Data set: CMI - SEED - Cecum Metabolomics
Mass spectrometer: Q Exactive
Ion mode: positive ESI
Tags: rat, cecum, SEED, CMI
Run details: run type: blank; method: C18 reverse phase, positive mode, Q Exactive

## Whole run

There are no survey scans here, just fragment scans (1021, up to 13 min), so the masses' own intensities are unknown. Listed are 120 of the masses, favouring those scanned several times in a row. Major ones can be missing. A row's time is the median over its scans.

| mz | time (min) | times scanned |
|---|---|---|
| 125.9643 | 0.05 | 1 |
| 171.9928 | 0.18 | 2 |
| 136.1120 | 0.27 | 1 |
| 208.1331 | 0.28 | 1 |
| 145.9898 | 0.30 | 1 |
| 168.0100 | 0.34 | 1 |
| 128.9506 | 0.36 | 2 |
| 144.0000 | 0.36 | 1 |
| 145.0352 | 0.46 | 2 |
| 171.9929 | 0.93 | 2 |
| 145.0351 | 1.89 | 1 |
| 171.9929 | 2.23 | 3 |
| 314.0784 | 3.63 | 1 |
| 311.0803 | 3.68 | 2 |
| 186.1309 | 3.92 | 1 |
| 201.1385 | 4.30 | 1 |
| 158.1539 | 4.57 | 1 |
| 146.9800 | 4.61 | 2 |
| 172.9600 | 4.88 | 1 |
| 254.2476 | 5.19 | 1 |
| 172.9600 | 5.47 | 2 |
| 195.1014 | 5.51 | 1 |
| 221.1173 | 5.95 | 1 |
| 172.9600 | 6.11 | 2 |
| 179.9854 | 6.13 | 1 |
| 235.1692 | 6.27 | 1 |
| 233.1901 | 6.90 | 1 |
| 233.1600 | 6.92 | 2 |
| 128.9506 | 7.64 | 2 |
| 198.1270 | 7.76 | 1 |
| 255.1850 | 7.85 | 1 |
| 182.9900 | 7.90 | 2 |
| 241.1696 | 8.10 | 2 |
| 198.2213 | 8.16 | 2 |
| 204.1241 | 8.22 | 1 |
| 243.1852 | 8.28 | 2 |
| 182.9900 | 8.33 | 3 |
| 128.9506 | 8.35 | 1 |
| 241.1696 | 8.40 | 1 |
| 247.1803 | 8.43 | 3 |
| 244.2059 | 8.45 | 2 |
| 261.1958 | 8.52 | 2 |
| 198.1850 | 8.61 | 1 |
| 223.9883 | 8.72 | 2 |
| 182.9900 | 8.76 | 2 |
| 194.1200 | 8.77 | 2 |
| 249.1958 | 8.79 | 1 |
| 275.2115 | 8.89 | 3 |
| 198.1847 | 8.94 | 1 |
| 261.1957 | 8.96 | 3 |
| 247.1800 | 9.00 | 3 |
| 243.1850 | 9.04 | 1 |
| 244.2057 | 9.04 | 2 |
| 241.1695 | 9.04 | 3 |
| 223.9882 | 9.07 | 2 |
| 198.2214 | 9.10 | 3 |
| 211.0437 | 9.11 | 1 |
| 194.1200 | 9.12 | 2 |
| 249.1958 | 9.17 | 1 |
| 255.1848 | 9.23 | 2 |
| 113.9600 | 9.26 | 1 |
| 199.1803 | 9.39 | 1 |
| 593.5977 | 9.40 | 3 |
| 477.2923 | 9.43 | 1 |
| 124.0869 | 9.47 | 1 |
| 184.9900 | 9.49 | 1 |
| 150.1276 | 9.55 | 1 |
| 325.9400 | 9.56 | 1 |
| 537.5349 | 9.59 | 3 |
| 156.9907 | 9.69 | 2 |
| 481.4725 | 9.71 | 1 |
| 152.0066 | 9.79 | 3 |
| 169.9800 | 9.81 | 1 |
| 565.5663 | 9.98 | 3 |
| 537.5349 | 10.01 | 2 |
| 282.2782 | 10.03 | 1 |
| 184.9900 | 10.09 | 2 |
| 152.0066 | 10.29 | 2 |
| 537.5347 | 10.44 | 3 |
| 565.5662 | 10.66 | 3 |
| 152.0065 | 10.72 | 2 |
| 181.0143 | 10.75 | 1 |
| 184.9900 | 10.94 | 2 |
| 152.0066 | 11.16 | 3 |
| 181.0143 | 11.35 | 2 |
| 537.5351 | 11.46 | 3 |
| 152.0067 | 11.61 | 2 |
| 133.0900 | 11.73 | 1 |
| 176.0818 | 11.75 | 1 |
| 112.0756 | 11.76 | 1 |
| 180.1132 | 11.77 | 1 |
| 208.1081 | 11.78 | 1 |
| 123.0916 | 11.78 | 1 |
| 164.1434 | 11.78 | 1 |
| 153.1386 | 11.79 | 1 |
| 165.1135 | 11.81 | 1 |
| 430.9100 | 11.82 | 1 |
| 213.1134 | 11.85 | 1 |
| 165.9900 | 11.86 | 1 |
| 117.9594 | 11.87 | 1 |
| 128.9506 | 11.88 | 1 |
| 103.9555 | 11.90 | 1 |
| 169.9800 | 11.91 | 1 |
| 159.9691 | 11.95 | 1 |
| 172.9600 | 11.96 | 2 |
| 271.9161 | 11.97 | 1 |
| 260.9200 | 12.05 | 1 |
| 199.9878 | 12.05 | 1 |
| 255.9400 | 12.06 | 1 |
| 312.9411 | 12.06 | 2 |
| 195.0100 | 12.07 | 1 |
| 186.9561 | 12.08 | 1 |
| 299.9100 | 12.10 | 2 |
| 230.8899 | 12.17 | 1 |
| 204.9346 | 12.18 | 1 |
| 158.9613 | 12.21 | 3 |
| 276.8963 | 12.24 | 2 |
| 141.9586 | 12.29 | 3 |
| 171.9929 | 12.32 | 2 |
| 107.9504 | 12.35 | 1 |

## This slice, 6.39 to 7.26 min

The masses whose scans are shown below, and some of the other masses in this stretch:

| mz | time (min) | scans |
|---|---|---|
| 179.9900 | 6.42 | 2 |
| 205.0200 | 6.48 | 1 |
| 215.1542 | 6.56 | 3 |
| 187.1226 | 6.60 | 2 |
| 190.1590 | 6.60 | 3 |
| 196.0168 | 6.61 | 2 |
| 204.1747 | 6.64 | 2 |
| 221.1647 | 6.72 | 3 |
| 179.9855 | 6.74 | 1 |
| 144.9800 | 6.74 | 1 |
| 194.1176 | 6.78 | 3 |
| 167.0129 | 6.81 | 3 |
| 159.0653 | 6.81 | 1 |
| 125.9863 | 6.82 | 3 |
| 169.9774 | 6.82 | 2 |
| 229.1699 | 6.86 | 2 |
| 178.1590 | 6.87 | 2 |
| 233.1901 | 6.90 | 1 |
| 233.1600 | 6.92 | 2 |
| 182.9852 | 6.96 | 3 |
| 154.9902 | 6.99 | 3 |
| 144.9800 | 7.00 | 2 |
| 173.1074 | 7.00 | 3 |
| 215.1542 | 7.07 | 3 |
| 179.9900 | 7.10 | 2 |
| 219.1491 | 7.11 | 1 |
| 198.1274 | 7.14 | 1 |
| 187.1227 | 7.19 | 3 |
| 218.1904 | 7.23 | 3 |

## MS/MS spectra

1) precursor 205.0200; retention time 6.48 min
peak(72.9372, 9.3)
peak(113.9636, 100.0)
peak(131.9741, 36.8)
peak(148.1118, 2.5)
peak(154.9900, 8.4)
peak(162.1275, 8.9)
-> Reads as inorganic or metal-containing ion. Estimated probability 0.80.

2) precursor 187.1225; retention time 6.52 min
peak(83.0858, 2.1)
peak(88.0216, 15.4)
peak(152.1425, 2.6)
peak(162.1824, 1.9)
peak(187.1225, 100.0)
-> Best ion formula, uncertain: C12H15N2+. A better scan would help confirm this.

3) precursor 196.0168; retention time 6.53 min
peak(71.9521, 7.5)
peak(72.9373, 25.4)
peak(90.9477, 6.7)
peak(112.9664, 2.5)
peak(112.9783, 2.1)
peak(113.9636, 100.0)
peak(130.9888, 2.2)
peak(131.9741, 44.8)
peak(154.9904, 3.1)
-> Reads as inorganic or metal-containing ion. Estimated probability 0.80.

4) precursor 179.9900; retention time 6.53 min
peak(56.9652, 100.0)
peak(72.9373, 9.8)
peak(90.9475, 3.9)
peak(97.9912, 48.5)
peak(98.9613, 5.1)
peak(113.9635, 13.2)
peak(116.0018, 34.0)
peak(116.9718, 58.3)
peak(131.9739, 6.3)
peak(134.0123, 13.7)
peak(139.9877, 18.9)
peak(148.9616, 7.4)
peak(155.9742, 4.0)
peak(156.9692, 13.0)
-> Reads as inorganic or metal-containing ion. Estimated probability 0.80.

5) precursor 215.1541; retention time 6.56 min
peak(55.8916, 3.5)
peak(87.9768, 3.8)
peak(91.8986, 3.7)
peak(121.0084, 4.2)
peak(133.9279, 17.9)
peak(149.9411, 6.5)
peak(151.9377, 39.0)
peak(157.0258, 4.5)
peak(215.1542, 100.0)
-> Reads as inorganic or metal-containing ion. Estimated probability 0.80.

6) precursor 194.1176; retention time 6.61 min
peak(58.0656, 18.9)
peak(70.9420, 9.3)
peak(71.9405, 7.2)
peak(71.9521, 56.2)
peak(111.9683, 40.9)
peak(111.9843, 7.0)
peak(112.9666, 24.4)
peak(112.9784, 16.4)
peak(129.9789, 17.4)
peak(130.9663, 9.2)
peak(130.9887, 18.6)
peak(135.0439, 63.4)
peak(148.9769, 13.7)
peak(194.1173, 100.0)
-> Ion C11H16NO2+, likely [M]+ of C11H16NO2; structure open. Much of the strong signal is not assigned to this ion.

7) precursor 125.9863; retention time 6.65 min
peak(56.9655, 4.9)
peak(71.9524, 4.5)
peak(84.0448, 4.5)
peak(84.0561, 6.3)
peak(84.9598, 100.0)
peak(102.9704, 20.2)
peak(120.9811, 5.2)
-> Probably not a sample metabolite as such: calcium adduct ion, CaC3H4NO2+. Estimated probability 0.65.

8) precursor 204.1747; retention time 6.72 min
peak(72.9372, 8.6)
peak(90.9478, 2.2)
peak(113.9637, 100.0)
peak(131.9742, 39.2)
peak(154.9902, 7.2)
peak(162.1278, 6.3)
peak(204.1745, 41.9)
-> Best ion formula, uncertain: C14H22N+. This ion alone may not settle the call. Much of the strong signal is not assigned to this ion.

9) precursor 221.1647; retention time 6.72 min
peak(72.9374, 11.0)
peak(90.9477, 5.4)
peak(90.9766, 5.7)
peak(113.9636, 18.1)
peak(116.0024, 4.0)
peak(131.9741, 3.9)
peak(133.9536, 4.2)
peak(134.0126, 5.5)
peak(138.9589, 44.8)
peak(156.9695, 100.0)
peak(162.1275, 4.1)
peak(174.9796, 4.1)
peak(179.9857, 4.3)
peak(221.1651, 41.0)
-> Reads as inorganic or metal-containing ion. Estimated probability 0.80.

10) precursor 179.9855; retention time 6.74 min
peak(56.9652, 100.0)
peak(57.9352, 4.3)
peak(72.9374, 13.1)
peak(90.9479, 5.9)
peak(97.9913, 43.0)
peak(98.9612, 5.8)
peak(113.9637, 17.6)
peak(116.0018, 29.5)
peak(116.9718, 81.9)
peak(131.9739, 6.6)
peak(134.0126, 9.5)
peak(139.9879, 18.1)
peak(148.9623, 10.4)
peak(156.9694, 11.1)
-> Reads as inorganic or metal-containing ion. Estimated probability 0.80.

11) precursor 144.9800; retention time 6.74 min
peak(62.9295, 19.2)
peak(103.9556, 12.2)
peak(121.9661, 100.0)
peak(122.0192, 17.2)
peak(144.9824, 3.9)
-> Reads as inorganic or metal-containing ion. A better scan would help confirm this. Estimated probability 0.78.

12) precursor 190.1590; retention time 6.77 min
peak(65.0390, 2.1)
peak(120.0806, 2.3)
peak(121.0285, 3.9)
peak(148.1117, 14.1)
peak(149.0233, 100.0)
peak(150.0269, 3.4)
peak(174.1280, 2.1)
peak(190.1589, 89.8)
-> Composition C13H20N+; not identified further. A better scan would help confirm this.

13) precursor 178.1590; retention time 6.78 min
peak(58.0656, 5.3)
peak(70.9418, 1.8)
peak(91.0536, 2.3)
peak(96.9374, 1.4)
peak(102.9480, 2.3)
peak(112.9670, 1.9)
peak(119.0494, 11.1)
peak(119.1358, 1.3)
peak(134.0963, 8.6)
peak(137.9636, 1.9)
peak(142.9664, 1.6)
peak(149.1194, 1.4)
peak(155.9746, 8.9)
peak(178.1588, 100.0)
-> Best ion formula, uncertain: C12H20N+.

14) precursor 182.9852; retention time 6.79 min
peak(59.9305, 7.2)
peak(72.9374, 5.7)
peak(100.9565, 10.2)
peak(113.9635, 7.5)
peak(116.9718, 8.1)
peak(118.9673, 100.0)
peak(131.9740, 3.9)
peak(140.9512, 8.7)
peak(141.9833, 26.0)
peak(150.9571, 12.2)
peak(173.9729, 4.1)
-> Reads as inorganic or metal-containing ion. Estimated probability 0.80.

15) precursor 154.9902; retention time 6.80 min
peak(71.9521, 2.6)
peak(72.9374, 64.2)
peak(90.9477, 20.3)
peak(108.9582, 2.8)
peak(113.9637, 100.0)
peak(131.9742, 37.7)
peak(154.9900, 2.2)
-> Reads as inorganic or metal-containing ion. Estimated probability 0.80.

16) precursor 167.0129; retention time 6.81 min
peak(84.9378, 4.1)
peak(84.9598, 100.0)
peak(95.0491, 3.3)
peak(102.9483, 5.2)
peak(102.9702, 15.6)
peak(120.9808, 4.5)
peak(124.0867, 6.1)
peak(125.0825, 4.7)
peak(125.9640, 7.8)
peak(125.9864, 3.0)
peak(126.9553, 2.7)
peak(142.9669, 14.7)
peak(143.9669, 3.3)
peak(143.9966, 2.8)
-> Reads as inorganic or metal-containing ion. Estimated probability 0.80.

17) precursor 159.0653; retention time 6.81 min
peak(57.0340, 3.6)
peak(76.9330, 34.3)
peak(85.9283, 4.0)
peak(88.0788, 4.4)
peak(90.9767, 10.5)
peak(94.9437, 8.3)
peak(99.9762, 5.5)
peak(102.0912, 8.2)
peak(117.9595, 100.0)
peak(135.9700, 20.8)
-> Reads as inorganic or metal-containing ion. Estimated probability 0.80.

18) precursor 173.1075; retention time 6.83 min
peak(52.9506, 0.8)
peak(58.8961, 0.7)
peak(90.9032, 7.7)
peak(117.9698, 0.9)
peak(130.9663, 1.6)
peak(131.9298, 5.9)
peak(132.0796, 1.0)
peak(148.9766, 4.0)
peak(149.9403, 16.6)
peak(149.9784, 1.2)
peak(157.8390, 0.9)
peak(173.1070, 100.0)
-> Reads as inorganic or metal-containing ion. Estimated probability 0.80.

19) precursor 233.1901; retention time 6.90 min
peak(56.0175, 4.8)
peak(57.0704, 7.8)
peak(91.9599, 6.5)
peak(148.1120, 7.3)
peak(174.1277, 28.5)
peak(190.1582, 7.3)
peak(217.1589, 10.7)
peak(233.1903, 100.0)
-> Composition C16H25O+; not identified further. A better scan would help confirm this.

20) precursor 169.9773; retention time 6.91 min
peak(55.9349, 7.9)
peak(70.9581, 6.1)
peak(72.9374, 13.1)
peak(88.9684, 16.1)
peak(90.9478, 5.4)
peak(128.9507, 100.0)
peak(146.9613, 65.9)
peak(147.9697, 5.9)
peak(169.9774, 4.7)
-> Reads as inorganic or metal-containing ion. Estimated probability 0.80.

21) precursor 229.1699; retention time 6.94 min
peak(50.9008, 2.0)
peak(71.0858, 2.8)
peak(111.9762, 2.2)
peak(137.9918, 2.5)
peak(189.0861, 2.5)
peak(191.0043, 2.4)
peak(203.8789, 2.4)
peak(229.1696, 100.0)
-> Best ion formula, uncertain: C15H21N2+. A better scan would help confirm this.

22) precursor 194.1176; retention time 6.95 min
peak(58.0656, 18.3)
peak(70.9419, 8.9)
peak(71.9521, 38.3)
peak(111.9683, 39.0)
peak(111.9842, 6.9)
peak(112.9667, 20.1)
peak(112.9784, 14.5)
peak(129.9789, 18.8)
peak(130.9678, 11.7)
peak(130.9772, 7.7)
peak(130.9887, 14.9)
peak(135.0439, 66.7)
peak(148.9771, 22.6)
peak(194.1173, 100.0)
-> Ion C11H16NO2+, likely [M]+ of C11H16NO2; structure open.

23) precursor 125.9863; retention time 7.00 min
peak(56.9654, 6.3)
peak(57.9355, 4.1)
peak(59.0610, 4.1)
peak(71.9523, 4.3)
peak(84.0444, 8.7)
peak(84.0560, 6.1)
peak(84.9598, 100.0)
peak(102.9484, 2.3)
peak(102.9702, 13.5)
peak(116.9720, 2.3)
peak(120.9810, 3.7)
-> Probably not a sample metabolite as such: calcium adduct ion, CaC3H4NO2+. Estimated probability 0.65.

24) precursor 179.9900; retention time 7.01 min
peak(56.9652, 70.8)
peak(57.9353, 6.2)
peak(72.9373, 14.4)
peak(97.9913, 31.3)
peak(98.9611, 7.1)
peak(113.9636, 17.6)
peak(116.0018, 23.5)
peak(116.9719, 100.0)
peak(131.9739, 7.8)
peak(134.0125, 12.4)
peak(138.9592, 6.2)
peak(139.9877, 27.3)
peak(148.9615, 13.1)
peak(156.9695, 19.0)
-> Reads as inorganic or metal-containing ion. Estimated probability 0.80.

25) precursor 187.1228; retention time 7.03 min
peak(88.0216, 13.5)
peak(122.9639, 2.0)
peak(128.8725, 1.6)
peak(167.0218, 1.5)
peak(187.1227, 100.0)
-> Best ion formula, uncertain: C12H15N2+. A better scan would help confirm this.

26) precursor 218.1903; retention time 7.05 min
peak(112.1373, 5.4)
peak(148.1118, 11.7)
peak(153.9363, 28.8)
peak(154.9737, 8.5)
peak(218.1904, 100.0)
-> Best ion formula, uncertain: C15H24N+. A better scan would help confirm this.

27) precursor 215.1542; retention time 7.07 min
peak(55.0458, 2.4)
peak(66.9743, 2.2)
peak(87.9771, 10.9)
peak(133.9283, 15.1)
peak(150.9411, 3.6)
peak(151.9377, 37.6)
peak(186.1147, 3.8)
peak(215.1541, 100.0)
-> Reads as inorganic or metal-containing ion. Estimated probability 0.80.

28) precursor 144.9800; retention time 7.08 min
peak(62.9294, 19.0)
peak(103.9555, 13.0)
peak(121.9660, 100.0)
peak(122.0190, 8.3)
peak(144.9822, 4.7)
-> Reads as inorganic or metal-containing ion. Estimated probability 0.80.

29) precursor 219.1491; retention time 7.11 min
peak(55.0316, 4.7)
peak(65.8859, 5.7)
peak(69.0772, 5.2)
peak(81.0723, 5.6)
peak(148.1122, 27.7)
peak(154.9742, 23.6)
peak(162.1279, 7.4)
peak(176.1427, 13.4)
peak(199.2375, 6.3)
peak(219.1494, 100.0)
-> Composition C13H19N2O+; not identified further. A better scan would help confirm this.

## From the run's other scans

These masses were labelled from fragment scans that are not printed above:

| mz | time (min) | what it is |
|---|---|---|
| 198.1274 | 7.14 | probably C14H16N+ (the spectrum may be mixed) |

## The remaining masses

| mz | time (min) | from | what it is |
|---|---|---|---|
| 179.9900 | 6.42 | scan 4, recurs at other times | probably an inorganic or metal-containing ion (perhaps background, or a peak's tail) |
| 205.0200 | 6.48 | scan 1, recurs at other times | probably an inorganic or metal-containing ion (perhaps background, or a peak's tail) |
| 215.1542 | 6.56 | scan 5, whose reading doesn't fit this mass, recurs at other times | no label (perhaps background, or a peak's tail) |
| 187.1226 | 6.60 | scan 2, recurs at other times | tentatively C12H15N2+ (perhaps background, or a peak's tail) |
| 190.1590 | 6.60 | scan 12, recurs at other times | probably C13H20N+ (perhaps background, or a peak's tail) |
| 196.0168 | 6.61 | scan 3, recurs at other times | probably an inorganic or metal-containing ion (perhaps background, or a peak's tail) |
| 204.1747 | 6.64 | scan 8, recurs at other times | tentatively C14H22N+ (the spectrum may be mixed) (perhaps background, or a peak's tail) |
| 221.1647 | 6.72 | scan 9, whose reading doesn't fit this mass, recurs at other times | no label (perhaps background, or a peak's tail) |
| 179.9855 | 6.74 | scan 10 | probably an inorganic or metal-containing ion |
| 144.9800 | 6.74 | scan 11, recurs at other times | probably an inorganic or metal-containing ion (perhaps background, or a peak's tail) |
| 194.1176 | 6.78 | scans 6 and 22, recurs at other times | probably C11H16NO2 [M]+ (the spectrum may be mixed) (perhaps background, or a peak's tail) |
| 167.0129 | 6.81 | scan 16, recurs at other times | probably an inorganic or metal-containing ion (perhaps background, or a peak's tail) |
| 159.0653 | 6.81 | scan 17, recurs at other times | probably an inorganic or metal-containing ion (perhaps background, or a peak's tail) |
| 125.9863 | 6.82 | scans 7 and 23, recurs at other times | probably a calcium adduct ion (perhaps background, or a peak's tail) |
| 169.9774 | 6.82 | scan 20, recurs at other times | probably an inorganic or metal-containing ion (perhaps background, or a peak's tail) |
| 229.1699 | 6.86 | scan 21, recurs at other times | tentatively C15H21N2+ (perhaps background, or a peak's tail) |
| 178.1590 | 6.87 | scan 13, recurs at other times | tentatively C12H20N+ (perhaps background, or a peak's tail) |
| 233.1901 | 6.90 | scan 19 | probably C16H25O+ |
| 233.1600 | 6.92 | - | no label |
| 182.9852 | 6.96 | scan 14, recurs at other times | probably an inorganic or metal-containing ion (perhaps background, or a peak's tail) |
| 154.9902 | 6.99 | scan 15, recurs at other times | probably an inorganic or metal-containing ion (perhaps background, or a peak's tail) |
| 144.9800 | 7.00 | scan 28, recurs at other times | probably an inorganic or metal-containing ion (perhaps background, or a peak's tail) |
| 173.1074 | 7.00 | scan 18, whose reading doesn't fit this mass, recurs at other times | no label (perhaps background, or a peak's tail) |
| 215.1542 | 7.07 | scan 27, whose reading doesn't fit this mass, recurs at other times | no label (perhaps background, or a peak's tail) |
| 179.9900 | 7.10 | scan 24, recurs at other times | probably an inorganic or metal-containing ion (perhaps background, or a peak's tail) |
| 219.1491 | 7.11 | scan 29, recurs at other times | probably C13H19N2O+ (perhaps background, or a peak's tail) |
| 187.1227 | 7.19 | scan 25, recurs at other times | tentatively C12H15N2+ (perhaps background, or a peak's tail) |
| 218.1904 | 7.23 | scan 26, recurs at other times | tentatively C15H24N+ (perhaps background, or a peak's tail) |